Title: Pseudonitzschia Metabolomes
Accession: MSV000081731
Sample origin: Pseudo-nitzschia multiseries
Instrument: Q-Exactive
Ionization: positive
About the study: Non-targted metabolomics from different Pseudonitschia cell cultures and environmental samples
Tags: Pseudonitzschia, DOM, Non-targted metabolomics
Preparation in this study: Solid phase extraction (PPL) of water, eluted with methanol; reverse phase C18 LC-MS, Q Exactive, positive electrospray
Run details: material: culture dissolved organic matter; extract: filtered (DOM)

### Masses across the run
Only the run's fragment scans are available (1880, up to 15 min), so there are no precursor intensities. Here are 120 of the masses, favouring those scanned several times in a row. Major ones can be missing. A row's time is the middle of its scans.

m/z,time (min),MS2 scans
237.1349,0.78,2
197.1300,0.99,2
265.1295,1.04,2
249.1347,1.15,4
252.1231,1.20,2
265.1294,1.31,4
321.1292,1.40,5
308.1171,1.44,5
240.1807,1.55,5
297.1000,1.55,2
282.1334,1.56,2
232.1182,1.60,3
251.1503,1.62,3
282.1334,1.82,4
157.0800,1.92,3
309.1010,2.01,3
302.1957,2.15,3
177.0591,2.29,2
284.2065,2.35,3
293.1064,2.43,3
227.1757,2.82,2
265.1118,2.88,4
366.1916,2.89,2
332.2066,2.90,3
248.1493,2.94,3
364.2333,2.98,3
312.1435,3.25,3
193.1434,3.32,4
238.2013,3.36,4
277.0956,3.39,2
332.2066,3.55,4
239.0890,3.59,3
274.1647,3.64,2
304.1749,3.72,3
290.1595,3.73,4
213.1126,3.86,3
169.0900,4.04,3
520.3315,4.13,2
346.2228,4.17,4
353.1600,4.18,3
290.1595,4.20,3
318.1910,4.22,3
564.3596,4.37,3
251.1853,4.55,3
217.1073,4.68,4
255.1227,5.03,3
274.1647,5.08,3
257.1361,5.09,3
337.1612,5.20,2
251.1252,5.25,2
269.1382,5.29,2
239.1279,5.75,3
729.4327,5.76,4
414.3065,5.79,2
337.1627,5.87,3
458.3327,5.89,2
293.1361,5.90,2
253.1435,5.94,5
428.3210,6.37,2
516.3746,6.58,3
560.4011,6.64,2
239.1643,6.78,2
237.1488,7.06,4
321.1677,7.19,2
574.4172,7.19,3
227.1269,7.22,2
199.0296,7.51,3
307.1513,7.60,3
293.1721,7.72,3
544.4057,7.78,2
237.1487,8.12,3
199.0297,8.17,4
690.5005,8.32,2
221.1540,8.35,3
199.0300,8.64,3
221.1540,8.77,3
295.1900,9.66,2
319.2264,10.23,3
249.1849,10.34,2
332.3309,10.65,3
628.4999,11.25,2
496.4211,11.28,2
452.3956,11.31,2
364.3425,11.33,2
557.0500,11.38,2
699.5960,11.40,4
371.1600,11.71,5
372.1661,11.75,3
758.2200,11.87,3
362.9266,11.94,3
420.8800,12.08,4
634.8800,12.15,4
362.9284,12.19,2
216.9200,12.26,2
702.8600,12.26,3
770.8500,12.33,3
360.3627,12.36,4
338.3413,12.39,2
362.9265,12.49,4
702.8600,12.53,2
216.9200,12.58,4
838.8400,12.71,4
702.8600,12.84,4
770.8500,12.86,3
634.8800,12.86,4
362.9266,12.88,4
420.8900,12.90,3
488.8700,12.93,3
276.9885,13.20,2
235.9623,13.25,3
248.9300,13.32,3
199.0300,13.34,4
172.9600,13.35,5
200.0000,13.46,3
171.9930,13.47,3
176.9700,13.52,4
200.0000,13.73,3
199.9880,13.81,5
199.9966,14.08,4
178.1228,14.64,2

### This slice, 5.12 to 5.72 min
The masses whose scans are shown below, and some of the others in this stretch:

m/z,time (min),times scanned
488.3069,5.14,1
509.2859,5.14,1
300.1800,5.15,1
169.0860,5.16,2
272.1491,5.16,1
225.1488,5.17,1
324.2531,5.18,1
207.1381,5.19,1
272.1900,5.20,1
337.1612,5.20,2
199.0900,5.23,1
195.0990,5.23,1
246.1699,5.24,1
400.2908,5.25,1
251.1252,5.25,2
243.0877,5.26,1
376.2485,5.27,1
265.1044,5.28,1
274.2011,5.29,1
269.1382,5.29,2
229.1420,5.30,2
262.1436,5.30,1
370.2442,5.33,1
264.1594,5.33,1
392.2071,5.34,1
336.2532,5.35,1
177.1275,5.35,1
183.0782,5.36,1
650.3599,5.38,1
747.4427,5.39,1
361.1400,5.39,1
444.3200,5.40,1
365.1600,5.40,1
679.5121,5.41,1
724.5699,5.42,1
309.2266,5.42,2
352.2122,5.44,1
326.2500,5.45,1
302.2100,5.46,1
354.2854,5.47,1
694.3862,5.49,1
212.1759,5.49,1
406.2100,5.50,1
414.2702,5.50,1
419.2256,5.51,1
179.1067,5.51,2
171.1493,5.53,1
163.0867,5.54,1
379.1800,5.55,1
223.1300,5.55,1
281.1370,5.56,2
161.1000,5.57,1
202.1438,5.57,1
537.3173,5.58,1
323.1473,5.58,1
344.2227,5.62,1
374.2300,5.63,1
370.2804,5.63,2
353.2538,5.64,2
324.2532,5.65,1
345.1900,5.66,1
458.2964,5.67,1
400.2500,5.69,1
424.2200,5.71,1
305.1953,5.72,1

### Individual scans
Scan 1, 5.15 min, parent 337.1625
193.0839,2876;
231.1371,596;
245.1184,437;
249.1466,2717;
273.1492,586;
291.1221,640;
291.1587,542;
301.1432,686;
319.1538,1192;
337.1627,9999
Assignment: Tentative composition C16H26NaO6+. This scan alone may not settle the call. Estimated probability 0.72.
Peaks:
- m/z 337.1627 precursor
- m/z 249.1466 C13H22NaO3+
- m/z 245.1184 C15H17O3+
- m/z 193.0839 C9H14NaO3+

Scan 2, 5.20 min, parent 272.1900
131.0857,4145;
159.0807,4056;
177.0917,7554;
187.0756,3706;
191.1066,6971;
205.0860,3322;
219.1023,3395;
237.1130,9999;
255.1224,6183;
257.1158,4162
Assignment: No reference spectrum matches. No confident formula.

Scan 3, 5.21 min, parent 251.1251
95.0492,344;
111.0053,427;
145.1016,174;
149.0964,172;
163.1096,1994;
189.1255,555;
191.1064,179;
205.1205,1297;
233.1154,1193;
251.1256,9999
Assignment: C12H20NaO4+; most likely C12H20O4 as [M+Na]+. No structure assigned. Estimated probability 0.80.
Peaks:
- m/z 251.1256 precursor
- m/z 233.1154 C12H18NaO3+
- m/z 205.1205 C11H18NaO2+
- m/z 191.1064 C12H15O2+
- m/z 189.1255 C11H18NaO+
- m/z 163.1096 C9H16NaO+
- m/z 149.0964 C10H13O+
- m/z 145.1016 C11H13+
- m/z 111.0053 C3H4NaO3+
- m/z 95.0492 C6H7O+

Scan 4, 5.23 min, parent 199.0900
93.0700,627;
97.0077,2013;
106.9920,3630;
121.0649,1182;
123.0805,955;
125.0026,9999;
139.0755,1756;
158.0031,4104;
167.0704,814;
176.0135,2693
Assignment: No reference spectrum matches. No confident formula. By mass alone: 123.0805 C8H11O+, 121.0649 C8H9O+, 93.0700 C7H9+.

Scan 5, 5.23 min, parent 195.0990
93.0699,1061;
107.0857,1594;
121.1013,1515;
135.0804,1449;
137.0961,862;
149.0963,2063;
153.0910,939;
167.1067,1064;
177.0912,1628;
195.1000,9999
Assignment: Tentative composition C9H16NaO3+. Estimated probability 0.59.
Peaks:
- m/z 195.1000 precursor
- m/z 153.0910 C9H13O2+
- m/z 137.0961 C9H13O+
- m/z 135.0804 C9H11O+
- m/z 121.1013 C9H13+
- m/z 107.0857 C8H11+
- m/z 93.0699 C7H9+

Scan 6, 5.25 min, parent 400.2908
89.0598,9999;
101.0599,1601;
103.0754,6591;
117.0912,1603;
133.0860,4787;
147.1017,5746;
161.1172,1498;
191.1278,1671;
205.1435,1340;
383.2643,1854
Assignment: C18H42NO8+; most likely C18H38O8 as [M+NH4]+. No structure assigned. Estimated probability 0.84. Likely class: Organooxygen compounds.
Peaks:
- m/z 383.2643 C18H39O8+
- m/z 205.1435 C10H21O4+
- m/z 191.1278 C9H19O4+
- m/z 161.1172 C8H17O3+
- m/z 147.1017 C7H15O3+
- m/z 133.0860 C6H13O3+
- m/z 117.0912 C6H13O2+
- m/z 103.0754 C5H11O2+
- m/z 101.0599 C5H9O2+
- m/z 89.0598 C4H9O2+

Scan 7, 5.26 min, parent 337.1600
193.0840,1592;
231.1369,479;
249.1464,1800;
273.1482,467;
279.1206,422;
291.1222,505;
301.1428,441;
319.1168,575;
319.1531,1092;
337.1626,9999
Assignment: Tentative composition C16H26NaO6+. Estimated probability 0.74.
Peaks:
- m/z 337.1626 precursor
- m/z 319.1531 C16H24NaO5+
- m/z 279.1206 C13H20NaO5+
- m/z 249.1464 C13H22NaO3+
- m/z 193.0840 C9H14NaO3+

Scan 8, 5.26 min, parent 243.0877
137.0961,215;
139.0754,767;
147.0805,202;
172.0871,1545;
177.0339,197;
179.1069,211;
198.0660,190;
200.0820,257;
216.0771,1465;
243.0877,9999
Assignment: Likely lumichrome, Cc1cc2nc3[nH]c(=O)[nH]c(=O)c3nc2cc1C (C12H10N4O2, [M+H]+). Estimated probability 0.74. Likely class: Pteridines and derivatives.
Structure candidates for C12H10N4O2 [M+H]+, most likely first:
- lumichrome, Cc1cc2nc3[nH]c(=O)[nH]c(=O)c3nc2cc1C 0.74
- 8,9-dimethyl-1H-pyrimido[5,4-c]cinnoline-2,4-dione, Cc1cc2nnc3c(=O)[nH]c(=O)[nH]c3c2cc1C 0.05
- something else 0.21
Peaks:
- m/z 243.0877 precursor
- m/z 216.0771 C11H10N3O2+
- m/z 200.0820 C11H10N3O+
- m/z 198.0660 C11H8N3O+
- m/z 172.0871 C10H10N3+
- m/z 147.0805 C10H11O+

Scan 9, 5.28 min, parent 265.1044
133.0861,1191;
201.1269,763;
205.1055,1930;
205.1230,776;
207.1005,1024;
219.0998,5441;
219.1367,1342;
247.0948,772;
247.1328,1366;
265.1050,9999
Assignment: Tentative composition C12H18NaO5+. Estimated probability 0.59.
Peaks:
- m/z 265.1050 precursor
- m/z 247.0948 C12H16NaO4+
- m/z 219.0998 C11H16NaO3+
- m/z 133.0861 C6H13O3+

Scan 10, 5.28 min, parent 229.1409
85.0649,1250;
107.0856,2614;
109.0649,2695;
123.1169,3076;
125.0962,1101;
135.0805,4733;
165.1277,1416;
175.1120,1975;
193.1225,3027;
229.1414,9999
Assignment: C10H22NaO4+; most likely C10H22O4 as [M+Na]+. No structure assigned. This ion alone may not settle the call. Estimated probability 0.78.
Peaks:
- m/z 229.1414 precursor
- m/z 125.0962 C8H13O+
- m/z 123.1169 C9H15+
- m/z 109.0649 C7H9O+
- m/z 107.0856 C8H11+
- m/z 85.0649 C5H9O+

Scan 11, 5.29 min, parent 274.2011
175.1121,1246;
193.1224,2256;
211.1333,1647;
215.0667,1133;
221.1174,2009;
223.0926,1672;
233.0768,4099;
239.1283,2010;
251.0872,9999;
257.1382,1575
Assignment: Tentative composition C14H28NO4+. This scan alone may not settle the call. Some main peaks are unassigned, so the spectrum may be mixed.

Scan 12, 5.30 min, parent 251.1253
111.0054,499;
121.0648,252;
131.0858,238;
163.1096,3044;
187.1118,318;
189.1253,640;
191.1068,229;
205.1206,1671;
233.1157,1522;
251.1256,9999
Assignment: C12H20NaO4+; most likely C12H20O4 as [M+Na]+. No structure assigned. Estimated probability 0.79.
Peaks:
- m/z 251.1256 precursor
- m/z 233.1157 C12H18NaO3+
- m/z 205.1206 C11H18NaO2+
- m/z 191.1068 C12H15O2+
- m/z 189.1253 C11H18NaO+
- m/z 163.1096 C9H16NaO+
- m/z 131.0858 C10H11+
- m/z 121.0648 C8H9O+
- m/z 111.0054 C3H4NaO3+

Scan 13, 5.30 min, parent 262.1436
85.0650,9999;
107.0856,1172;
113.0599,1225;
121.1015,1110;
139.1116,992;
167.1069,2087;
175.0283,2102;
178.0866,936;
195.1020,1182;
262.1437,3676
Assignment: The ion is C15H20NO3+. Estimated probability 0.99.
Peaks:
- m/z 262.1437 precursor
- m/z 195.1020 C11H15O3+
- m/z 178.0866 C10H12NO2+
- m/z 167.1069 C10H15O2+
- m/z 139.1116 C9H15O+
- m/z 121.1015 C9H13+
- m/z 113.0599 C6H9O2+
- m/z 107.0856 C8H11+
- m/z 85.0650 C5H9O+

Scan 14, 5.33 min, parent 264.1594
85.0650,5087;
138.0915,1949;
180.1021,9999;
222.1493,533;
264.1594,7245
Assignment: The ion is C15H22NO3+. Estimated probability 1.00.
Peaks:
- m/z 264.1594 precursor
- m/z 222.1493 C13H20NO2+
- m/z 180.1021 C10H14NO2+
- m/z 138.0915 C8H12NO+
- m/z 85.0650 C5H9O+

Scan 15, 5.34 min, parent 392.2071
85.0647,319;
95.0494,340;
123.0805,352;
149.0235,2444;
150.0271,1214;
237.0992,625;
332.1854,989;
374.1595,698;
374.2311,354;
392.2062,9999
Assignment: Tentative composition C21H30NO6+. Estimated probability 0.70.
Structure candidates for C21H29NO6 [M+H]+, most likely first:
- CC(C)C(=O)OCC(C)(C)CC(=O)N(C)C(C)C(=O)c1ccc2c(c1)OCO2 0.12
- something else 0.88
Peaks:
- m/z 392.2062 precursor
- m/z 332.1854 C19H26NO4+
- m/z 237.0992 C12H15NO4+•
- m/z 149.0235 C8H5O3+
- m/z 123.0805 C8H11O+
- m/z 95.0494 C6H7O+
- m/z 85.0647 C5H9O+

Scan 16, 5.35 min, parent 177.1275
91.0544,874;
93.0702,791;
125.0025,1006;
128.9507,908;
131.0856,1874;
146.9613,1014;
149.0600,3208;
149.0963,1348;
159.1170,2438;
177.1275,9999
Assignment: The ion is C12H17O+. Estimated probability 1.00.
Peaks:
- m/z 177.1275 precursor
- m/z 159.1170 C12H15+
- m/z 149.0963 C10H13O+
- m/z 131.0856 C10H11+
- m/z 93.0702 C7H9+
- m/z 91.0544 C7H7+

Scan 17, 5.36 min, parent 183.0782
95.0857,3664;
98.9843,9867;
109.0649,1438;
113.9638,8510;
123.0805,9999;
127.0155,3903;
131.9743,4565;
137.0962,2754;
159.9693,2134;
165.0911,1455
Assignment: The ion is C6H16O4P+. Some main peaks are unassigned, so the spectrum may be mixed.

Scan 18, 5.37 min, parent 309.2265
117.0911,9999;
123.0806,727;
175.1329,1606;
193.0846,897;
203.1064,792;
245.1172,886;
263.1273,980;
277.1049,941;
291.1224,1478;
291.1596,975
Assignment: C15H33O6+; most likely C15H32O6 as [M+H]+. No structure assigned. Estimated probability 0.96.
Peaks:
- m/z 175.1329 C9H19O3+
- m/z 123.0806 C8H11O+
- m/z 117.0911 C6H13O2+

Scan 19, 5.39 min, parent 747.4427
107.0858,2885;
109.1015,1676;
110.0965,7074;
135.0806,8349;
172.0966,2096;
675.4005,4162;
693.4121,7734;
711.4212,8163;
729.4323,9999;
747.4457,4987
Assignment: C40H63N2O11+; most likely C40H62N2O11 as [M+H]+. No structure assigned. Estimated probability 0.77.
Peaks:
- m/z 747.4457 precursor
- m/z 729.4323 C40H61N2O10+
- m/z 711.4212 C40H59N2O9+
- m/z 693.4121 C40H57N2O8+
- m/z 675.4005 C40H55N2O7+
- m/z 172.0966 C8H14NO3+
- m/z 135.0806 C9H11O+
- m/z 110.0965 C7H12N+
- m/z 109.1015 C8H13+
- m/z 107.0858 C8H11+

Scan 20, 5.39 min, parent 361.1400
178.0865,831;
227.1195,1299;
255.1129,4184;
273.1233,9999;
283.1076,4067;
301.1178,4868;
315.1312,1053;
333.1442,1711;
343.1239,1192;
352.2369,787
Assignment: C18H21N2O6+; most likely C18H20N2O6 as [M+H]+. No structure assigned. Estimated probability 0.95.
Structure candidates for C18H20N2O6 [M+H]+, most likely first:
- CC1=C(CCC(=O)O)C(=Cc2[nH]c(C=O)c(C)c2CCC(=O)O)NC1=O (in silico) 0.09
- Cc1c(-c2[nH]c(C=O)c(CCC(=O)O)c2C)[nH]c(C=O)c1CCC(=O)O (in silico) 0.03
- Cc1c(C=O)[nH]c(-c2[nH]c(C=O)c(C)c2CCC(=O)O)c1CCC(=O)O (in silico) 0.03
- something else 0.85
Peaks:
- m/z 333.1442 C17H21N2O5+
- m/z 301.1178 C16H17N2O4+
- m/z 283.1076 C16H15N2O3+
- m/z 273.1233 C15H17N2O3+
- m/z 255.1129 C15H15N2O2+
- m/z 178.0865 C10H12NO2+

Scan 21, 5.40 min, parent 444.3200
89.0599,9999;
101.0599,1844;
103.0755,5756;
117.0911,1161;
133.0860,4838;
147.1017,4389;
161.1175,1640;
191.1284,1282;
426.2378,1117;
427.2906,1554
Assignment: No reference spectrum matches. No confident formula. By mass alone: 161.1175 C8H17O3+, 147.1017 C7H15O3+, 133.0860 C6H13O3+, 117.0911 C6H13O2+, 103.0755 C5H11O2+, 101.0599 C5H9O2+, 89.0599 C4H9O2+.

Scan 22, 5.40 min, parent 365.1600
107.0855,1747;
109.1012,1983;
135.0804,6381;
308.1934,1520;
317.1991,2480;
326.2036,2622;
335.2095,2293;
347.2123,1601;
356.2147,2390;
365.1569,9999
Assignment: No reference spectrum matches. No confident formula. By mass alone: 135.0804 C9H11O+, 109.1012 C8H13+, 107.0855 C8H11+.

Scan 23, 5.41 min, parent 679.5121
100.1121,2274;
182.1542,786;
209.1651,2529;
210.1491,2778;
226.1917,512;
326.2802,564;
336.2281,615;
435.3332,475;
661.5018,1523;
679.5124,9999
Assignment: [M+H]+ of C36H66N6O6; a weak lead is O=C1CCCCC(=O)NCCCCCCNC(=O)CCCCC(=O)NCCCCCCNC(=O)CCCCC(=O)NCCCCCCN1 or something close to it. Estimated probability 0.51. Likely class: Lactams.
Structure candidates for C36H66N6O6 [M+H]+, most likely first:
- O=C1CCCCC(=O)NCCCCCCNC(=O)CCCCC(=O)NCCCCCCNC(=O)CCCCC(=O)NCCCCCCN1 0.35
- something else 0.65
Peaks:
- m/z 679.5124 precursor
- m/z 661.5018 C36H65N6O5+
- m/z 435.3332 C24H43N4O3+
- m/z 336.2281 C18H30N3O3+
- m/z 326.2802 C18H36N3O2+
- m/z 226.1917 C12H24N3O+
- m/z 210.1491 C12H20NO2+
- m/z 209.1651 C12H21N2O+
- m/z 182.1542 C11H20NO+
- m/z 100.1121 C6H14N+

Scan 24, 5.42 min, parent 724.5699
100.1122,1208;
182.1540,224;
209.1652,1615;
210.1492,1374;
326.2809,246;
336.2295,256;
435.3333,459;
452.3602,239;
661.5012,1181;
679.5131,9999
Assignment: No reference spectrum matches. No confident formula. Precursor loses C2H7N to 679.5131. By mass alone: 100.1122 C6H14N+.

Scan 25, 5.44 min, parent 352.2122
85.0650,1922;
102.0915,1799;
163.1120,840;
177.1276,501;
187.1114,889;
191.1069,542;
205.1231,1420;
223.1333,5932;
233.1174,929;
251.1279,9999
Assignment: The ion is C19H30NO5+. Estimated probability 1.00.
Peaks:
- m/z 251.1279 C14H19O4+
- m/z 233.1174 C14H17O3+
- m/z 223.1333 C13H19O3+
- m/z 205.1231 C13H17O2+
- m/z 191.1069 C12H15O2+
- m/z 187.1114 C13H15O+
- m/z 177.1276 C12H17O+
- m/z 163.1120 C11H15O+
- m/z 85.0650 C5H9O+

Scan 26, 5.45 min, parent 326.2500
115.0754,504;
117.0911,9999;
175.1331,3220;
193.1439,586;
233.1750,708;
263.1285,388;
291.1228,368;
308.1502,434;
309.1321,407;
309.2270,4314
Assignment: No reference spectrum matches. No confident formula. By mass alone: 117.0911 C6H13O2+, 115.0754 C6H11O2+.

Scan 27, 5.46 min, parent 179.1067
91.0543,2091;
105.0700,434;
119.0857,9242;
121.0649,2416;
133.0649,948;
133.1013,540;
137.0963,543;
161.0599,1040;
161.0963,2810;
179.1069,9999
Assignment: The ion is C11H15O2+. Estimated probability 1.00.
Peaks:
- m/z 179.1069 precursor
- m/z 161.0963 C11H13O+
- m/z 137.0963 C9H13O+
- m/z 133.1013 C10H13+
- m/z 133.0649 C9H9O+
- m/z 121.0649 C8H9O+
- m/z 119.0857 C9H11+
- m/z 105.0700 C8H9+
- m/z 91.0543 C7H7+

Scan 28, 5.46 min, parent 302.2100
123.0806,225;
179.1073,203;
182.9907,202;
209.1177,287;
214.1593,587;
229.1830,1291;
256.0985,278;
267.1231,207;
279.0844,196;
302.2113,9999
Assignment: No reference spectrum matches. No confident formula. By mass alone: 123.0806 C8H11O+.

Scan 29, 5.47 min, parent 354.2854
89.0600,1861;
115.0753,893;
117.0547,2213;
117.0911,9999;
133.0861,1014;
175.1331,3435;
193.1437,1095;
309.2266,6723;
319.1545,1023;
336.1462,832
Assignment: Tentative composition C17H40NO6+. Estimated probability 0.59.
Peaks:
- m/z 309.2266 C15H33O6+
- m/z 193.1437 C9H21O4+
- m/z 175.1331 C9H19O3+
- m/z 133.0861 C6H13O3+
- m/z 117.0911 C6H13O2+
- m/z 117.0547 C5H9O3+
- m/z 115.0753 C6H11O2+
- m/z 89.0600 C4H9O2+

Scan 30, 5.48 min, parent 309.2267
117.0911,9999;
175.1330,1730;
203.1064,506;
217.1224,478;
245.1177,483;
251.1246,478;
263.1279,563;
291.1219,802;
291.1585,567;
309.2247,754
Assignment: Tentative composition C15H33O6+. Estimated probability 0.58.
Structure candidates for C15H32O6 [M+H]+, most likely first:
- PPG (5), CC(O)COC(C)COC(C)COC(C)COC(C)CO 0.21
- something else 0.79
Peaks:
- m/z 309.2247 precursor
- m/z 175.1330 C9H19O3+
- m/z 117.0911 C6H13O2+

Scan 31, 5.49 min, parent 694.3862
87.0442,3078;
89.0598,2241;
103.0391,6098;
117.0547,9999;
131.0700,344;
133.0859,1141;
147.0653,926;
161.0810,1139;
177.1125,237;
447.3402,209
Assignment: Tentatively COC(=O)COCCOCCOCCOCCOCCOCCOCCOCCOCCOCCOCCOCCOCC(=O)O (C29H56O17, [M+NH4]+). Estimated probability 0.62. Likely class: Carboxylic acids and derivatives.
Structure candidates for C29H56O17 [M+NH4]+, most likely first:
- COC(=O)COCCOCCOCCOCCOCCOCCOCCOCCOCCOCCOCCOCCOCC(=O)O 0.62
- something else 0.38
Peaks:
- m/z 161.0810 C7H13O4+
- m/z 147.0653 C6H11O4+
- m/z 133.0859 C6H13O3+
- m/z 117.0547 C5H9O3+
- m/z 103.0391 C4H7O3+
- m/z 89.0598 C4H9O2+
- m/z 87.0442 C4H7O2+

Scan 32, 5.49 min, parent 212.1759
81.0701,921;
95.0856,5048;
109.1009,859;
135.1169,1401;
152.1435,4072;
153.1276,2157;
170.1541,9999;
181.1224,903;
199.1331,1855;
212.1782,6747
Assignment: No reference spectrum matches. Ranked ion formulas (unconfirmed): C11H22N3O+, score 0.47. By mass alone: 170.1541 C10H20NO+, 153.1276 C10H17O+, 152.1435 C10H18N+, 135.1169 C10H15+, 109.1009 C8H13+, 95.0856 C7H11+, 81.0701 C6H9+.

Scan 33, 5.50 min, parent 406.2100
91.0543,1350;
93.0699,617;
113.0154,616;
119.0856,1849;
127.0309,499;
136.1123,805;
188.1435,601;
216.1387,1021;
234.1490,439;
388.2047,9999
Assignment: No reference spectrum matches. No confident formula. By mass alone: 136.1123 C9H14N+, 119.0856 C9H11+, 93.0699 C7H9+, 91.0543 C7H7+.

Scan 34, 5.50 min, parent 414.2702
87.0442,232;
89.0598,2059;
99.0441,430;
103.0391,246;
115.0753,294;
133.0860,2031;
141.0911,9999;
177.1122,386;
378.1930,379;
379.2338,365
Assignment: C18H40NO9+; most likely C18H36O9 as [M+NH4]+. No structure assigned. Estimated probability 0.95.
Peaks:
- m/z 141.0911 C8H13O2+
- m/z 133.0860 C6H13O3+
- m/z 99.0441 C5H7O2+
- m/z 89.0598 C4H9O2+

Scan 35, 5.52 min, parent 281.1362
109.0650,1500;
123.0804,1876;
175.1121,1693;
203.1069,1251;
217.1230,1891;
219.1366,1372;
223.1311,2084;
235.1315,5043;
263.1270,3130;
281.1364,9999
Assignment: Tentative composition C13H22NaO5+. This spectrum alone may not be enough to confirm it. Estimated probability 0.55.
Peaks:
- m/z 281.1364 precursor
- m/z 235.1315 C12H20NaO3+
- m/z 223.1311 C11H20NaO3+
- m/z 219.1366 C12H20NaO2+
- m/z 203.1069 C13H15O2+
- m/z 175.1121 C12H15O+
- m/z 123.0804 C8H11O+
- m/z 109.0650 C7H9O+

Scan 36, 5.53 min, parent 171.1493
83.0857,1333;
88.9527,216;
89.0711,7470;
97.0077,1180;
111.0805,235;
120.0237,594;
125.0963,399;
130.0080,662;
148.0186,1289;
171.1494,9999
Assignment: C9H19N2O+; most likely C9H18N2O as [M+H]+. No structure assigned. This scan alone may not settle the call. Estimated probability 0.90.
Peaks:
- m/z 171.1494 precursor
- m/z 125.0963 C8H13O+
- m/z 89.0711 C3H9N2O+
- m/z 83.0857 C6H11+

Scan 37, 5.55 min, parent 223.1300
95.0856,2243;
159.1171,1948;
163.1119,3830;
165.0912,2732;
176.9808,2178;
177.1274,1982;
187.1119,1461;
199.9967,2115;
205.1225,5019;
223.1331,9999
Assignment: The ion is C13H19O3+. Estimated probability 0.92.
Peaks:
- m/z 223.1331 precursor
- m/z 205.1225 C13H17O2+
- m/z 187.1119 C13H15O+
- m/z 177.1274 C12H17O+
- m/z 165.0912 C10H13O2+
- m/z 163.1119 C11H15O+
- m/z 159.1171 C12H15+
- m/z 95.0856 C7H11+

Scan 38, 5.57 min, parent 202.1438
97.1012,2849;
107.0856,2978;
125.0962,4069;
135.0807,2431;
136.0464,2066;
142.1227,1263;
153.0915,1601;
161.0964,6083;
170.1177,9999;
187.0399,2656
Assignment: C10H20NO3+; most likely C10H19NO3 as [M+H]+. No structure assigned. Estimated probability 0.94. Likely class: Fatty Acyls.
Structure candidates for C10H19NO3 [M+H]+, most likely first:
- methyl 9-amino-9-oxononanoate, COC(=O)CCCCCCCC(N)=O 0.42
- 10-amino-10-oxodecanoic acid, NC(=O)CCCCCCCCC(=O)O 0.03
- 8-amino-3,6-dimethyl-8-oxooctanoic acid, CC(CCC(C)CC(=O)O)CC(N)=O 0.03
- something else 0.52
Peaks:
- m/z 170.1177 C9H16NO2+
- m/z 153.0915 C9H13O2+
- m/z 142.1227 C8H16NO+
- m/z 135.0807 C9H11O+
- m/z 125.0962 C8H13O+
- m/z 107.0856 C8H11+
- m/z 97.1012 C7H13+

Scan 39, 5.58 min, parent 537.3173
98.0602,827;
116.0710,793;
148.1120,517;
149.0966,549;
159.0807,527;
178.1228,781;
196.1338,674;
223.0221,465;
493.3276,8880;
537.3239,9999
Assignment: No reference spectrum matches. No confident formula. Precursor loses CO2 to 493.3276. By mass alone: 149.0966 C10H13O+, 148.1120 C10H14N+, 116.0710 C5H10NO2+, 98.0602 C5H8NO+.

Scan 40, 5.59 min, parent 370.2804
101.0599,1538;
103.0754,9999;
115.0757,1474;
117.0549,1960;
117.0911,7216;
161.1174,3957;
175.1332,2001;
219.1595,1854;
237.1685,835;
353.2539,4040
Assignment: C17H40NO7+; most likely C17H36O7 as [M+NH4]+. No structure assigned. Estimated probability 0.96. Likely class: Organooxygen compounds.
Structure candidates for C17H36O7 [M+NH4]+, most likely first:
- CC(O)COC(C)COC(C)COC(C)COC(C)COCCO (in silico) 0.07
- OCCCOCCCOCCCOCCCOCCOCCCO (in silico) 0.03
- something else 0.90
Peaks:
- m/z 353.2539 C17H37O7+
- m/z 175.1332 C9H19O3+
- m/z 161.1174 C8H17O3+
- m/z 117.0911 C6H13O2+
- m/z 117.0549 C5H9O3+
- m/z 115.0757 C6H11O2+
- m/z 103.0754 C5H11O2+
- m/z 101.0599 C5H9O2+

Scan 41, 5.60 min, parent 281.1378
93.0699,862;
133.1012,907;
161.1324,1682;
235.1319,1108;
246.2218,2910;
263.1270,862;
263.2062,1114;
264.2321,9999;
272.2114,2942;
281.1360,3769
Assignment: C15H21O5+; most likely C15H20O5 as [M+H]+. No structure assigned. Some main peaks are unassigned, so the spectrum may be mixed.

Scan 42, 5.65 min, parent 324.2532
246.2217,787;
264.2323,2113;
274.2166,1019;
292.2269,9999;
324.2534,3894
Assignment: C19H34NO3+; most likely C19H33NO3 as [M+H]+. No structure assigned. Estimated probability 0.74.
Peaks:
- m/z 324.2534 precursor
- m/z 292.2269 C18H30NO2+
- m/z 274.2166 C18H28NO+
- m/z 264.2323 C17H30NO+
- m/z 246.2217 C17H28N+

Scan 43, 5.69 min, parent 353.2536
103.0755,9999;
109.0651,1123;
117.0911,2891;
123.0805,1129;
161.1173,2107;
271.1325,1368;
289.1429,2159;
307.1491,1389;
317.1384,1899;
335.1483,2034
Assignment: Appears at about the same time as scan 40, and together they fit one molecule, C17H36O7, as [M+NH4]+ there and [M+H]+ here. So this ion is probably C17H37O7+.
Peaks:
- m/z 161.1173 C8H17O3+
- m/z 123.0805 C8H11O+
- m/z 117.0911 C6H13O2+
- m/z 109.0651 C7H9O+
- m/z 103.0755 C5H11O2+

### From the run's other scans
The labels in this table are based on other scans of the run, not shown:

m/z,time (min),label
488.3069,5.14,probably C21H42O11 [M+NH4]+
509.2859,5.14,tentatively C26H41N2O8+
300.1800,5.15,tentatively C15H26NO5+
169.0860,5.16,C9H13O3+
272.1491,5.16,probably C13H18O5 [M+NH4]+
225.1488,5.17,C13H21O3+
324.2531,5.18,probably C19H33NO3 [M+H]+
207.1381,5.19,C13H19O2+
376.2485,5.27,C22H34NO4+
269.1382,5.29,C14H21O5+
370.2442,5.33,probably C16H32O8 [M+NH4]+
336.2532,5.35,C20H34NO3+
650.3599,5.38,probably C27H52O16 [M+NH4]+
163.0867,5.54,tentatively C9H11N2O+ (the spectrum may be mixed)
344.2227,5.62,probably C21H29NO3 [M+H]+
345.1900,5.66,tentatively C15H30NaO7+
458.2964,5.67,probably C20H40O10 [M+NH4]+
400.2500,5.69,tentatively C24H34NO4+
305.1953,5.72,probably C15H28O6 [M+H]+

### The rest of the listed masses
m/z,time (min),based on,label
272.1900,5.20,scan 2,unknown
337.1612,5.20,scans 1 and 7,tentatively C16H26NaO6+
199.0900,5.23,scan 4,unknown
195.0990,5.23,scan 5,tentatively C9H16NaO3+
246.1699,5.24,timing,probably [M+NH4]+ of the molecule that gives 251.1252 (C12H20O4)
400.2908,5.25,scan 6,probably C18H38O8 [M+NH4]+
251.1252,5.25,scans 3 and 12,probably C12H20O4 [M+Na]+
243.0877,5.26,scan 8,"likely lumichrome, C12H10N4O2 [M+H]+"
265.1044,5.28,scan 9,tentatively C12H18NaO5+
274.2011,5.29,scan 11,tentatively C14H28NO4+ (the spectrum may be mixed)
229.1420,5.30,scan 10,probably C10H22O4 [M+Na]+
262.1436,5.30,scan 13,C15H20NO3+
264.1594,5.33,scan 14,C15H22NO3+
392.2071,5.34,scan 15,tentatively C21H30NO6+
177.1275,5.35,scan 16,C12H17O+
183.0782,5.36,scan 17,probably C6H16O4P+ (the spectrum may be mixed)
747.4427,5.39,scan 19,probably C40H62N2O11 [M+H]+
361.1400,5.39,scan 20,probably C18H20N2O6 [M+H]+
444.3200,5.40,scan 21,unknown
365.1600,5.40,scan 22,unknown
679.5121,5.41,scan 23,"tentatively O=C1CCCCC(=O)NCCCCCCNC(=O)CCCCC(=O)NCCCCCCNC(=O)CCCCC(=O)NCCCCCCN1 or an isomer, C36H66N6O6 [M+H]+, usually a lab contaminant"
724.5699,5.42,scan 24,unknown
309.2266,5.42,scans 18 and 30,probably C15H32O6 [M+H]+
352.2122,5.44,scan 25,C19H30NO5+
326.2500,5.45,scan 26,unknown
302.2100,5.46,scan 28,unknown
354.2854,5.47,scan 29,tentatively C17H40NO6+
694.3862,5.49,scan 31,"tentatively COC(=O)COCCOCCOCCOCCOCCOCCOCCOCCOCCOCCOCCOCCOCC(=O)O, C29H56O17 [M+NH4]+, usually a lab contaminant"
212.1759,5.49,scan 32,unknown
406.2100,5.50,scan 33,unknown
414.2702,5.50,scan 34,probably C18H36O9 [M+NH4]+
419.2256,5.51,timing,probably [M+Na]+ of the molecule that gives 414.2702 (C18H36O9)
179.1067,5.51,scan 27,C11H15O2+
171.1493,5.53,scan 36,probably C9H18N2O [M+H]+
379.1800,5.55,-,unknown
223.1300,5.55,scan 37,C13H19O3+
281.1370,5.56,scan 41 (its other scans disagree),probably C15H20O5 [M+H]+ (the spectrum may be mixed)
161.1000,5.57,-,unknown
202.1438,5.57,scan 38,probably C10H19NO3 [M+H]+
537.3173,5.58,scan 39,unknown
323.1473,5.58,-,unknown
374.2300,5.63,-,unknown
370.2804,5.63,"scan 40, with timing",probably [M+NH4]+ of the molecule that gives 353.2538 (C17H36O7)
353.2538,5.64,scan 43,probably C17H36O7 [M+H]+
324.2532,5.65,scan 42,probably C19H33NO3 [M+H]+
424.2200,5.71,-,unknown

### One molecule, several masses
- At 5.25 min, 2 masses probably come from one molecule, C12H20O4: 251.1252 [M+Na]+ and 246.1699 [M+NH4]+.
- At 5.50 min, 2 masses probably come from one molecule, C18H36O9: 414.2702 [M+NH4]+ and 419.2256 [M+Na]+.
- At 5.64 min, 2 masses probably come from one molecule, C17H36O7: 353.2538 [M+H]+ and 370.2804 [M+NH4]+.